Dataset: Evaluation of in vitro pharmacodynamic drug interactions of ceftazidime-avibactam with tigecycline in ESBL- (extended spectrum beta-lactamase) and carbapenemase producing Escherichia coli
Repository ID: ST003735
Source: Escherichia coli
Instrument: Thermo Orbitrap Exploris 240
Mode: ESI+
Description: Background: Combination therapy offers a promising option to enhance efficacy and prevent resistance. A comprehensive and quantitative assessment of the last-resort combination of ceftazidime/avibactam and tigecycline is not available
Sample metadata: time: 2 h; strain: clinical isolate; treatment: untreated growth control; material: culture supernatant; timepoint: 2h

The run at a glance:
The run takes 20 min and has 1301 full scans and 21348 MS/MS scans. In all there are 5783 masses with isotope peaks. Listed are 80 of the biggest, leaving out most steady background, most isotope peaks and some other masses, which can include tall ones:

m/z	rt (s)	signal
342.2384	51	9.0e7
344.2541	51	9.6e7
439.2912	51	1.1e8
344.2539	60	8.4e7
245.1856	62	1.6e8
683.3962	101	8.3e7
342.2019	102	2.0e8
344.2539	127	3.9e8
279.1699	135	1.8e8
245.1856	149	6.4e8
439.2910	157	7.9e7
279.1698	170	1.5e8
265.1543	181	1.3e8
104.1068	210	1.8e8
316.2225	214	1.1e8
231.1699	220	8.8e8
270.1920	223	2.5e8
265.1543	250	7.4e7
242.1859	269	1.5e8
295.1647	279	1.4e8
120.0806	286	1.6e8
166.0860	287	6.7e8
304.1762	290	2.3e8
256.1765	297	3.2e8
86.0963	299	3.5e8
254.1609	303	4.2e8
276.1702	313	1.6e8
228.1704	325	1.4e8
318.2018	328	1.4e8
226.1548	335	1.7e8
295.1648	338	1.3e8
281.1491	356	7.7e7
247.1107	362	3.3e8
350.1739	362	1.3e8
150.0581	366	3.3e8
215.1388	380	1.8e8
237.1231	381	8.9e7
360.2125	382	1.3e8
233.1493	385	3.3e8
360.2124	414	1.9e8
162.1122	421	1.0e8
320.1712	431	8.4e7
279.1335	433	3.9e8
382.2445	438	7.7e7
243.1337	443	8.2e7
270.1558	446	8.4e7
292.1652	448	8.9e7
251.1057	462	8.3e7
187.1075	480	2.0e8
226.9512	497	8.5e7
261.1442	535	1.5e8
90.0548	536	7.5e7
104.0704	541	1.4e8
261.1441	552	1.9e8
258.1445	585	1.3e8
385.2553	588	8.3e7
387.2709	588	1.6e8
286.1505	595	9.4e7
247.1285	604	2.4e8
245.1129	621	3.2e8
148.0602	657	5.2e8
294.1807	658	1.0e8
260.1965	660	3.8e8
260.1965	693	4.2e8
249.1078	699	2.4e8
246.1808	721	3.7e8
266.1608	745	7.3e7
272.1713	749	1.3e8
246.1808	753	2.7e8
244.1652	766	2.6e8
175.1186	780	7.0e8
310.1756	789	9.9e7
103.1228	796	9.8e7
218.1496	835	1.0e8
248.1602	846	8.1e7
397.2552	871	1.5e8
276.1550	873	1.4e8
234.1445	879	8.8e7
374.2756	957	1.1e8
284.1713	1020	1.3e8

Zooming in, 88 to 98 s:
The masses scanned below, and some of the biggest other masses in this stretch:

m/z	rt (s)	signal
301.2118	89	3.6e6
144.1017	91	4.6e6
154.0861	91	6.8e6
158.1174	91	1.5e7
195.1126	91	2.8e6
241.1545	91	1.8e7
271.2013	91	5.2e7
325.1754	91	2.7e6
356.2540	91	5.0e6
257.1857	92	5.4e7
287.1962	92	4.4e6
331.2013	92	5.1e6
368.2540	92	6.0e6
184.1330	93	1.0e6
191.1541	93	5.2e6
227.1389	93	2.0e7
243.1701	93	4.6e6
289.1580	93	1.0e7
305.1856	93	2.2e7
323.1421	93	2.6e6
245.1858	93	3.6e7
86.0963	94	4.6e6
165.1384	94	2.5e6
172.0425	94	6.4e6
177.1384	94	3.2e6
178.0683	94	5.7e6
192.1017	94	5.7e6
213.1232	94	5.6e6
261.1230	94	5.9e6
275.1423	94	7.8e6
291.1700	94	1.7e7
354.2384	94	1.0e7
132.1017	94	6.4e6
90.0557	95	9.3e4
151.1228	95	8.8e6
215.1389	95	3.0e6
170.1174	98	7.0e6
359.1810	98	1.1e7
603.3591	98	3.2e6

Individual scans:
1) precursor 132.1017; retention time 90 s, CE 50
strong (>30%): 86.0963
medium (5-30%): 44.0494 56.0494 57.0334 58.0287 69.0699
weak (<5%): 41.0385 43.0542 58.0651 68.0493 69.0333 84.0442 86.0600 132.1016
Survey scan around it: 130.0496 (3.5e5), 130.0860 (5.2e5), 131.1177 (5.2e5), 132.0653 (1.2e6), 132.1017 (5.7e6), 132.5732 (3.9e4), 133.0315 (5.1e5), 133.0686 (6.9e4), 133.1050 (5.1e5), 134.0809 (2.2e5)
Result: Formula C6H13NO2, ion [M+H]+. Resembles Leucine (CC(C)CC(N)C(=O)O) but not peak for peak; possibly an isomer. Could also be Norleucine (CCCCC(N)C(=O)O). Belongs to Carboxylic acids and derivatives.
Annotated peaks:
41.0385 C3H5+
43.0542 C3H7+
44.0494 C2H6N+
69.0699 C5H9+
86.0963 C5H12N+
132.1016 precursor

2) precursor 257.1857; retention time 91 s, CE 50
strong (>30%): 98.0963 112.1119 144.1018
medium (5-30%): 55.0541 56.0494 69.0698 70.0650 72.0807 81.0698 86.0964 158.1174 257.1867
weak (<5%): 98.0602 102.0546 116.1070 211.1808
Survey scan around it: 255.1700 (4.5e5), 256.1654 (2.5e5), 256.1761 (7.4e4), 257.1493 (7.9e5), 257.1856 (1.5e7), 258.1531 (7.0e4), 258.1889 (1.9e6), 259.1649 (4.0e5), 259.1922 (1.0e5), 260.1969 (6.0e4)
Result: Ion C13H25N2O3+, likely [M+H]+ of C13H24N2O3; structure open. Class: Carboxylic acids and derivatives.
Annotated peaks:
55.0541 C4H7+
56.0494 C3H6N+
69.0698 C5H9+
70.0650 C4H8N+
72.0807 C4H10N+
81.0698 C6H9+
86.0964 C5H12N+
98.0602 C5H8NO+
98.0963 C6H12N+
112.1119 C7H14N+
144.1018 C7H14NO2+
158.1174 C8H16NO2+
257.1867 precursor

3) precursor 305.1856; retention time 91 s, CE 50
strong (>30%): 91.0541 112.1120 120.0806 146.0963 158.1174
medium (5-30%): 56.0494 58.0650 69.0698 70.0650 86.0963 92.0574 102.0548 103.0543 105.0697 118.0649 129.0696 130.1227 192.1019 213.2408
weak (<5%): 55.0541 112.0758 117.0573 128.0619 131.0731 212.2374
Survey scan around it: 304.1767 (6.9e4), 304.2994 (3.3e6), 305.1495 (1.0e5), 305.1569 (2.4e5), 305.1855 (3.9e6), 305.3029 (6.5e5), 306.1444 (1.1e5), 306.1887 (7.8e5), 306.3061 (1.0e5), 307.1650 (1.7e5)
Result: Ion formula probably C17H25N2O3+. Class: Carboxylic acids and derivatives.
Annotated peaks:
56.0494 C3H6N+
58.0650 C3H8N+
69.0698 C5H9+
70.0650 C4H8N+
86.0963 C5H12N+
91.0541 C7H7+
102.0548 C4H8NO2+
103.0543 C8H7+
105.0697 C8H9+
112.1120 C7H14N+
118.0649 C8H8N+
120.0806 C8H10N+
129.0696 C10H9+
130.1227 C7H16NO+
146.0963 C10H12N+
158.1174 C8H16NO2+
192.1019 C11H14NO2+
Candidates, with the chance of each:
Ethylaminobenzylmethylcarbonyl group, CCCCC(C(=O)O)N1CCNC(Cc2ccccc2)C1=O as [M+H]+, p=0.22
CC(C)CC(NCCNC(Cc1ccccc1)C(=O)O)C(=O)O as [M+H-H2O]+ (in silico), p=0.04
other, p=0.74

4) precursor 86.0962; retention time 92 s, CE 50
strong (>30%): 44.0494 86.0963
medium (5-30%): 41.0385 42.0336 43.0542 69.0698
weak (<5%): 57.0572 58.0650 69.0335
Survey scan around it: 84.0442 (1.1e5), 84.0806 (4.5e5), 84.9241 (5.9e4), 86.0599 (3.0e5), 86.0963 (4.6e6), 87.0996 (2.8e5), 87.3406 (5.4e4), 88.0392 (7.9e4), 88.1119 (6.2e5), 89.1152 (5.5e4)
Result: The ion is C5H12N+. May be an in-source fragment.
Annotated peaks:
41.0385 C3H5+
42.0336 C2H4N+
43.0542 C3H7+
44.0494 C2H6N+
69.0698 C5H9+
86.0963 precursor

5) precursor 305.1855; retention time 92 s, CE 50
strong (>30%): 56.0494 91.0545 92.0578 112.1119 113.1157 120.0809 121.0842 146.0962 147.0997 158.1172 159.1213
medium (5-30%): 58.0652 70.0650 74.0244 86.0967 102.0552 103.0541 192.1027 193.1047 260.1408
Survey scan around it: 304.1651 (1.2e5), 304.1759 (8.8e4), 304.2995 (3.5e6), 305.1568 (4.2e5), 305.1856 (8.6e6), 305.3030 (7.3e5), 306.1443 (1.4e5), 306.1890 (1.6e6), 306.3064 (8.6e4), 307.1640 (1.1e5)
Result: Ion formula probably C17H25N2O3+. Class: Carboxylic acids and derivatives.
Annotated peaks:
56.0494 C3H6N+
58.0652 C3H8N+
70.0650 C4H8N+
74.0244 C2H4NO2+
86.0967 C5H12N+
91.0545 C7H7+
102.0552 C4H8NO2+
103.0541 C8H7+
112.1119 C7H14N+
120.0809 C8H10N+
146.0962 C10H12N+
158.1172 C8H16NO2+
260.1408 C16H20O3+•
Candidates for C17H24N2O3 [M+H]+, with the chance of each:
Ethylaminobenzylmethylcarbonyl group, CCCCC(C(=O)O)N1CCNC(Cc2ccccc2)C1=O, p=0.13
other, p=0.87

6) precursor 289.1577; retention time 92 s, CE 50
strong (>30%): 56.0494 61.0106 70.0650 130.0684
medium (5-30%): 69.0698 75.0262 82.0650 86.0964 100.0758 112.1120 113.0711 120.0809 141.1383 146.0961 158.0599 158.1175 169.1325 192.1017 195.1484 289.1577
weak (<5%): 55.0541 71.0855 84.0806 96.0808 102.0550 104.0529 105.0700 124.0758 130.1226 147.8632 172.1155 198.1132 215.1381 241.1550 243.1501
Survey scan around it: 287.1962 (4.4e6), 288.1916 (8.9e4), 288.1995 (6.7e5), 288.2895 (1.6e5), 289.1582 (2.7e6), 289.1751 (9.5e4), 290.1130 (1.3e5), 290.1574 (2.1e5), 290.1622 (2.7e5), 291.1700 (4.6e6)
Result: Ion C13H25N2O3S+, likely [M+H]+ of C13H24N2O3S; structure open. Class: Carboxylic acids and derivatives.
Annotated peaks:
56.0494 C3H6N+
61.0106 C2H5S+
69.0698 C5H9+
70.0650 C4H8N+
75.0262 C3H7S+
82.0650 C5H8N+
86.0964 C5H12N+
96.0808 C6H10N+
100.0758 C5H10NO+
104.0529 C4H10NS+
112.1120 C7H14N+
113.0711 C5H9N2O+
120.0809 C8H10N+
130.0684 C6H12NS+
141.1383 C8H17N2+
146.0961 C10H12N+
158.0599 C10H8NO+
158.1175 C8H16NO2+
169.1325 C9H17N2O+
192.1017 C11H14NO2+
195.1484 C11H19N2O+
241.1550 C12H21N2O3+
289.1577 precursor

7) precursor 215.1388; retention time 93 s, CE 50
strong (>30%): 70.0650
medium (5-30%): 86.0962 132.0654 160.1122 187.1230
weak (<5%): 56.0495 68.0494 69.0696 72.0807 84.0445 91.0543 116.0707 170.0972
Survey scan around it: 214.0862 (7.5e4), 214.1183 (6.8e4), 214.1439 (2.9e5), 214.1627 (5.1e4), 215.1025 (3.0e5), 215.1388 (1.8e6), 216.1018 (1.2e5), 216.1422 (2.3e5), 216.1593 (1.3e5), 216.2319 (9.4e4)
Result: Formula C10H18N2O3, ion [M+H]+. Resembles H-Pro-Val-OH (OC(=O)C(NC(=O)C1CCCN1)C(C)C) but not peak for peak; possibly an isomer. Compound class: Carboxylic acids and derivatives.
Annotated peaks:
69.0696 C5H9+
70.0650 C4H8N+
72.0807 C4H10N+
84.0445 C4H6NO+
86.0962 C5H12N+
116.0707 C5H10NO2+

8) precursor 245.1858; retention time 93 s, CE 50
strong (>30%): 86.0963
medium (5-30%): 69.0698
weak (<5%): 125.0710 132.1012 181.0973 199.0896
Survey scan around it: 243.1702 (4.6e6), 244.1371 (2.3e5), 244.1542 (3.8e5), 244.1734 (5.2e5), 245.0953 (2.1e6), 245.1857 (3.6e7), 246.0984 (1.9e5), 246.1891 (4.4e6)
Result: [M+H]+ of C12H24N2O3; a weak lead is H-Leu-Ile-OH, CCC(C)C(NC(=O)C(N)CC(C)C)C(=O)O or something close to it. Class: Carboxylic acids and derivatives.
Annotated peaks:
69.0698 C5H9+
86.0963 C5H12N+

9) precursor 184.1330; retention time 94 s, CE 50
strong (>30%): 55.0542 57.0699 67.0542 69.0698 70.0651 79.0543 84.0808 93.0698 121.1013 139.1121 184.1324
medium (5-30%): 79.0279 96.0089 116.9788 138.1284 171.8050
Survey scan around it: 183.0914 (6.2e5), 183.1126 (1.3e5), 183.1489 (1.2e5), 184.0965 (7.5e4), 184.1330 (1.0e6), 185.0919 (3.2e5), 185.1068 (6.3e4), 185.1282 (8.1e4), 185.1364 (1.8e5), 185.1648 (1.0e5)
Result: The ion is C10H18NO2+.
Annotated peaks:
55.0542 C4H7+
57.0699 C4H9+
67.0542 C5H7+
69.0698 C5H9+
70.0651 C4H8N+
79.0543 C6H7+
84.0808 C5H10N+
93.0698 C7H9+
121.1013 C9H13+
138.1284 C9H16N+
139.1121 C9H15O+
184.1324 precursor

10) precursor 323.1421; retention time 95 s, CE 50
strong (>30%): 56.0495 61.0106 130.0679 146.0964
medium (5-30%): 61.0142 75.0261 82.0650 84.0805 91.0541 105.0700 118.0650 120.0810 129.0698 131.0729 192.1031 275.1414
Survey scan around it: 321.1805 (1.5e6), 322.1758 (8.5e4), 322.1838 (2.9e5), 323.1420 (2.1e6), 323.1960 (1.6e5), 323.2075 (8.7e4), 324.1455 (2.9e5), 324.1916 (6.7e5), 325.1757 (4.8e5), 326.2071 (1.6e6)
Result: Ion C16H23N2O3S+, likely [M+H]+ of C16H22N2O3S; structure open. Class: Carboxylic acids and derivatives.
Annotated peaks:
56.0495 C3H6N+
61.0106 C2H5S+
75.0261 C3H7S+
82.0650 C5H8N+
84.0805 C5H10N+
91.0541 C7H7+
105.0700 C8H9+
118.0650 C8H8N+
120.0810 C8H10N+
129.0698 C10H9+
130.0679 C6H12NS+
146.0964 C10H12N+

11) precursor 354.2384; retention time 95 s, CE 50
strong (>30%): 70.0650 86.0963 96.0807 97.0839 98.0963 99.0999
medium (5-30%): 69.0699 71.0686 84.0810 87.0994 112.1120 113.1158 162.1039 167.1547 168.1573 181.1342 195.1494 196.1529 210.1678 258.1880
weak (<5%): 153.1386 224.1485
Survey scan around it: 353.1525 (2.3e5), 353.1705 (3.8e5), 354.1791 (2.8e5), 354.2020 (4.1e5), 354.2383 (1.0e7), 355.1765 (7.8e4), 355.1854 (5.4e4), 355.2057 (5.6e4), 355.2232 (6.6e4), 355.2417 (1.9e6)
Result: Ion C18H32N3O4+, likely [M+H]+ of C18H31N3O4; structure open.
Annotated peaks:
69.0699 C5H9+
70.0650 C4H8N+
84.0810 C5H10N+
86.0963 C5H12N+
96.0807 C6H10N+
98.0963 C6H12N+
112.1120 C7H14N+
153.1386 C9H17N2+
167.1547 C10H19N2+
181.1342 C10H17N2O+
195.1494 C11H19N2O+

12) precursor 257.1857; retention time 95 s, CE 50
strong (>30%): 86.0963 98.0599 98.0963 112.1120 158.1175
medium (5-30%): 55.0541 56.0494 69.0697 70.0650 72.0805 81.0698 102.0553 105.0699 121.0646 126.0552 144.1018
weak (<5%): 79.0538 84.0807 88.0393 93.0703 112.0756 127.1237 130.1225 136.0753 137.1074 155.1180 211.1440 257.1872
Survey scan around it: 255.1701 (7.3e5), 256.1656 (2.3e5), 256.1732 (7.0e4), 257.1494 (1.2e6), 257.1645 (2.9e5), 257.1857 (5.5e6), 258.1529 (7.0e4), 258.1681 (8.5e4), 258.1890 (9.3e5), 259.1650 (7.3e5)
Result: Ion C13H25N2O3+, likely [M+H]+ of C13H24N2O3; structure open. Class: Carboxylic acids and derivatives.
Annotated peaks:
55.0541 C4H7+
56.0494 C3H6N+
69.0697 C5H9+
70.0650 C4H8N+
72.0805 C4H10N+
81.0698 C6H9+
86.0963 C5H12N+
98.0599 C5H8NO+
98.0963 C6H12N+
102.0553 C4H8NO2+
105.0699 C8H9+
112.1120 C7H14N+
121.0646 C8H9O+
126.0552 C6H8NO2+
144.1018 C7H14NO2+
158.1175 C8H16NO2+
257.1872 precursor

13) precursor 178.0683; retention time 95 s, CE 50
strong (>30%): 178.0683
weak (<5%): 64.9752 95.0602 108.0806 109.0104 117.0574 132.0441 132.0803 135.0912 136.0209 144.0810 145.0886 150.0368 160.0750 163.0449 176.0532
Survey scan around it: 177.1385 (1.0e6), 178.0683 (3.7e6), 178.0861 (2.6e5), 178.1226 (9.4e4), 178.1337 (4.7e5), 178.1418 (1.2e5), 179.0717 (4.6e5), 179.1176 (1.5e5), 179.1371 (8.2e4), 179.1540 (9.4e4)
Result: The ion is C10H12NS+.
Annotated peaks:
108.0806 C7H10N+
109.0104 C6H5S+
117.0574 C8H7N+•
132.0803 C9H10N+
136.0209 C7H6NS+
144.0810 C10H10N+
145.0886 C10H11N+•
150.0368 C8H8NS+
163.0449 C9H9NS+•
178.0683 precursor

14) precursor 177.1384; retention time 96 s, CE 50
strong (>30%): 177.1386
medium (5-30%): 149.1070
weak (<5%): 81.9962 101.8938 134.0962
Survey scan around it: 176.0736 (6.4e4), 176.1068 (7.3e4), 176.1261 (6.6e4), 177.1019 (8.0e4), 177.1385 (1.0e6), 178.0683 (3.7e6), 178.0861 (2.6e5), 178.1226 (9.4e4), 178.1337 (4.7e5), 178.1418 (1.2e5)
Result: Ion C11H17N2+, likely [M+H]+ of C11H16N2; structure open.
Annotated peaks:
134.0962 C9H12N+
149.1070 C9H13N2+
177.1386 precursor

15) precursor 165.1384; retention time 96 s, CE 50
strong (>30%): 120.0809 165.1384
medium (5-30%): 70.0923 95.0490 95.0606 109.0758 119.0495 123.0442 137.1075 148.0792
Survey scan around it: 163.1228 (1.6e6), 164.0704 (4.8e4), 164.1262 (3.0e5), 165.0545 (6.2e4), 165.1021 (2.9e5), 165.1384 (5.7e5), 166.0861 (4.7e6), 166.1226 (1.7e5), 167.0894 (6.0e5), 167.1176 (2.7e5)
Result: Ion formula probably C10H17N2+.
Annotated peaks:
95.0606 C5H7N2+
109.0758 C6H9N2+
120.0809 C8H10N+
137.1075 C8H13N2+
165.1384 precursor

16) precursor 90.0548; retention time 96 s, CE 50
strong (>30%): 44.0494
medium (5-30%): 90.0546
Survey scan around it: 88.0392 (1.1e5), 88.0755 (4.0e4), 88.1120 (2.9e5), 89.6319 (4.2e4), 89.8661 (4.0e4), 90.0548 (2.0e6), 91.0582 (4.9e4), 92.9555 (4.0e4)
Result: Tentatively Alanine, CC(N)C(=O)O (C3H7NO2, [M+H]+). Class: Carboxylic acids and derivatives.
Annotated peaks:
44.0494 C2H6N+
90.0546 precursor
Candidates for C3H7NO2 [M+H]+, with the chance of each:
Alanine, CC(N)C(=O)O, p=0.51
Sarcosine, CNCC(=O)O, p=0.13
other, p=0.36

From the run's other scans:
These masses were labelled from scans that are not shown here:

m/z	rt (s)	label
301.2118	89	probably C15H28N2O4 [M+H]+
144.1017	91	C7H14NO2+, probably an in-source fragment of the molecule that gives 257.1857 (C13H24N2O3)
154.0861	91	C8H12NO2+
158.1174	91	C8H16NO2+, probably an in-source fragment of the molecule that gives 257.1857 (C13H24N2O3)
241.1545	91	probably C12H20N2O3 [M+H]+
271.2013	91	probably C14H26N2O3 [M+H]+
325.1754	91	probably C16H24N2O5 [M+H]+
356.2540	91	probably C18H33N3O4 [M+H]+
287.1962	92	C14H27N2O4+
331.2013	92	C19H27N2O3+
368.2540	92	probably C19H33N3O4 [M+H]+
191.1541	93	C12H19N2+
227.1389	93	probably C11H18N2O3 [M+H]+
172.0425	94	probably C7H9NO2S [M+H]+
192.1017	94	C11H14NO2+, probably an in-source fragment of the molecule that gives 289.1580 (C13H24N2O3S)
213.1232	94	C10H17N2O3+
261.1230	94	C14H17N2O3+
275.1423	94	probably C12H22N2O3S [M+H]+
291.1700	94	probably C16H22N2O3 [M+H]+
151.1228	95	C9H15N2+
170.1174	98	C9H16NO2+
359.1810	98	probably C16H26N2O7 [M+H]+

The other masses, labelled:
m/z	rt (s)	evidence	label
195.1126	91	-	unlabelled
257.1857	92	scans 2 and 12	probably C13H24N2O3 [M+H]+
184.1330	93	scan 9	C10H18NO2+
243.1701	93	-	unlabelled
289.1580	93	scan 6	probably C13H24N2O3S [M+H]+
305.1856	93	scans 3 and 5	tentatively C17H25N2O3+
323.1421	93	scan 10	probably C16H22N2O3S [M+H]+
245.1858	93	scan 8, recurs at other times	tentatively H-Leu-Ile-OH or an isomer, C12H24N2O3 [M+H]+ (perhaps background, or a peak's tail)
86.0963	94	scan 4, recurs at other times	C5H12N+ (perhaps background, or a peak's tail)
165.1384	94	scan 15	tentatively C10H17N2+
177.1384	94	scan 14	probably C11H16N2 [M+H]+
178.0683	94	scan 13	C10H12NS+
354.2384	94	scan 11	probably C18H31N3O4 [M+H]+
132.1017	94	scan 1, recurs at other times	tentatively Leucine or an isomer, C6H13NO2 [M+H]+ (perhaps background, or a peak's tail)
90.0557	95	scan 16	tentatively Alanine, C3H7NO2 [M+H]+
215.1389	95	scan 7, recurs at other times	tentatively H-Pro-Val-OH or an isomer, C10H18N2O3 [M+H]+ (perhaps background, or a peak's tail)
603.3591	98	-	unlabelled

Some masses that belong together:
- At 92 s, 3 masses probably come from one molecule, C13H24N2O3: 257.1857 [M+H]+, 144.1017 fragment and 158.1174 fragment.
- At 93 s, 2 masses probably come from one molecule, C13H24N2O3S: 289.1580 [M+H]+ and 192.1017 fragment.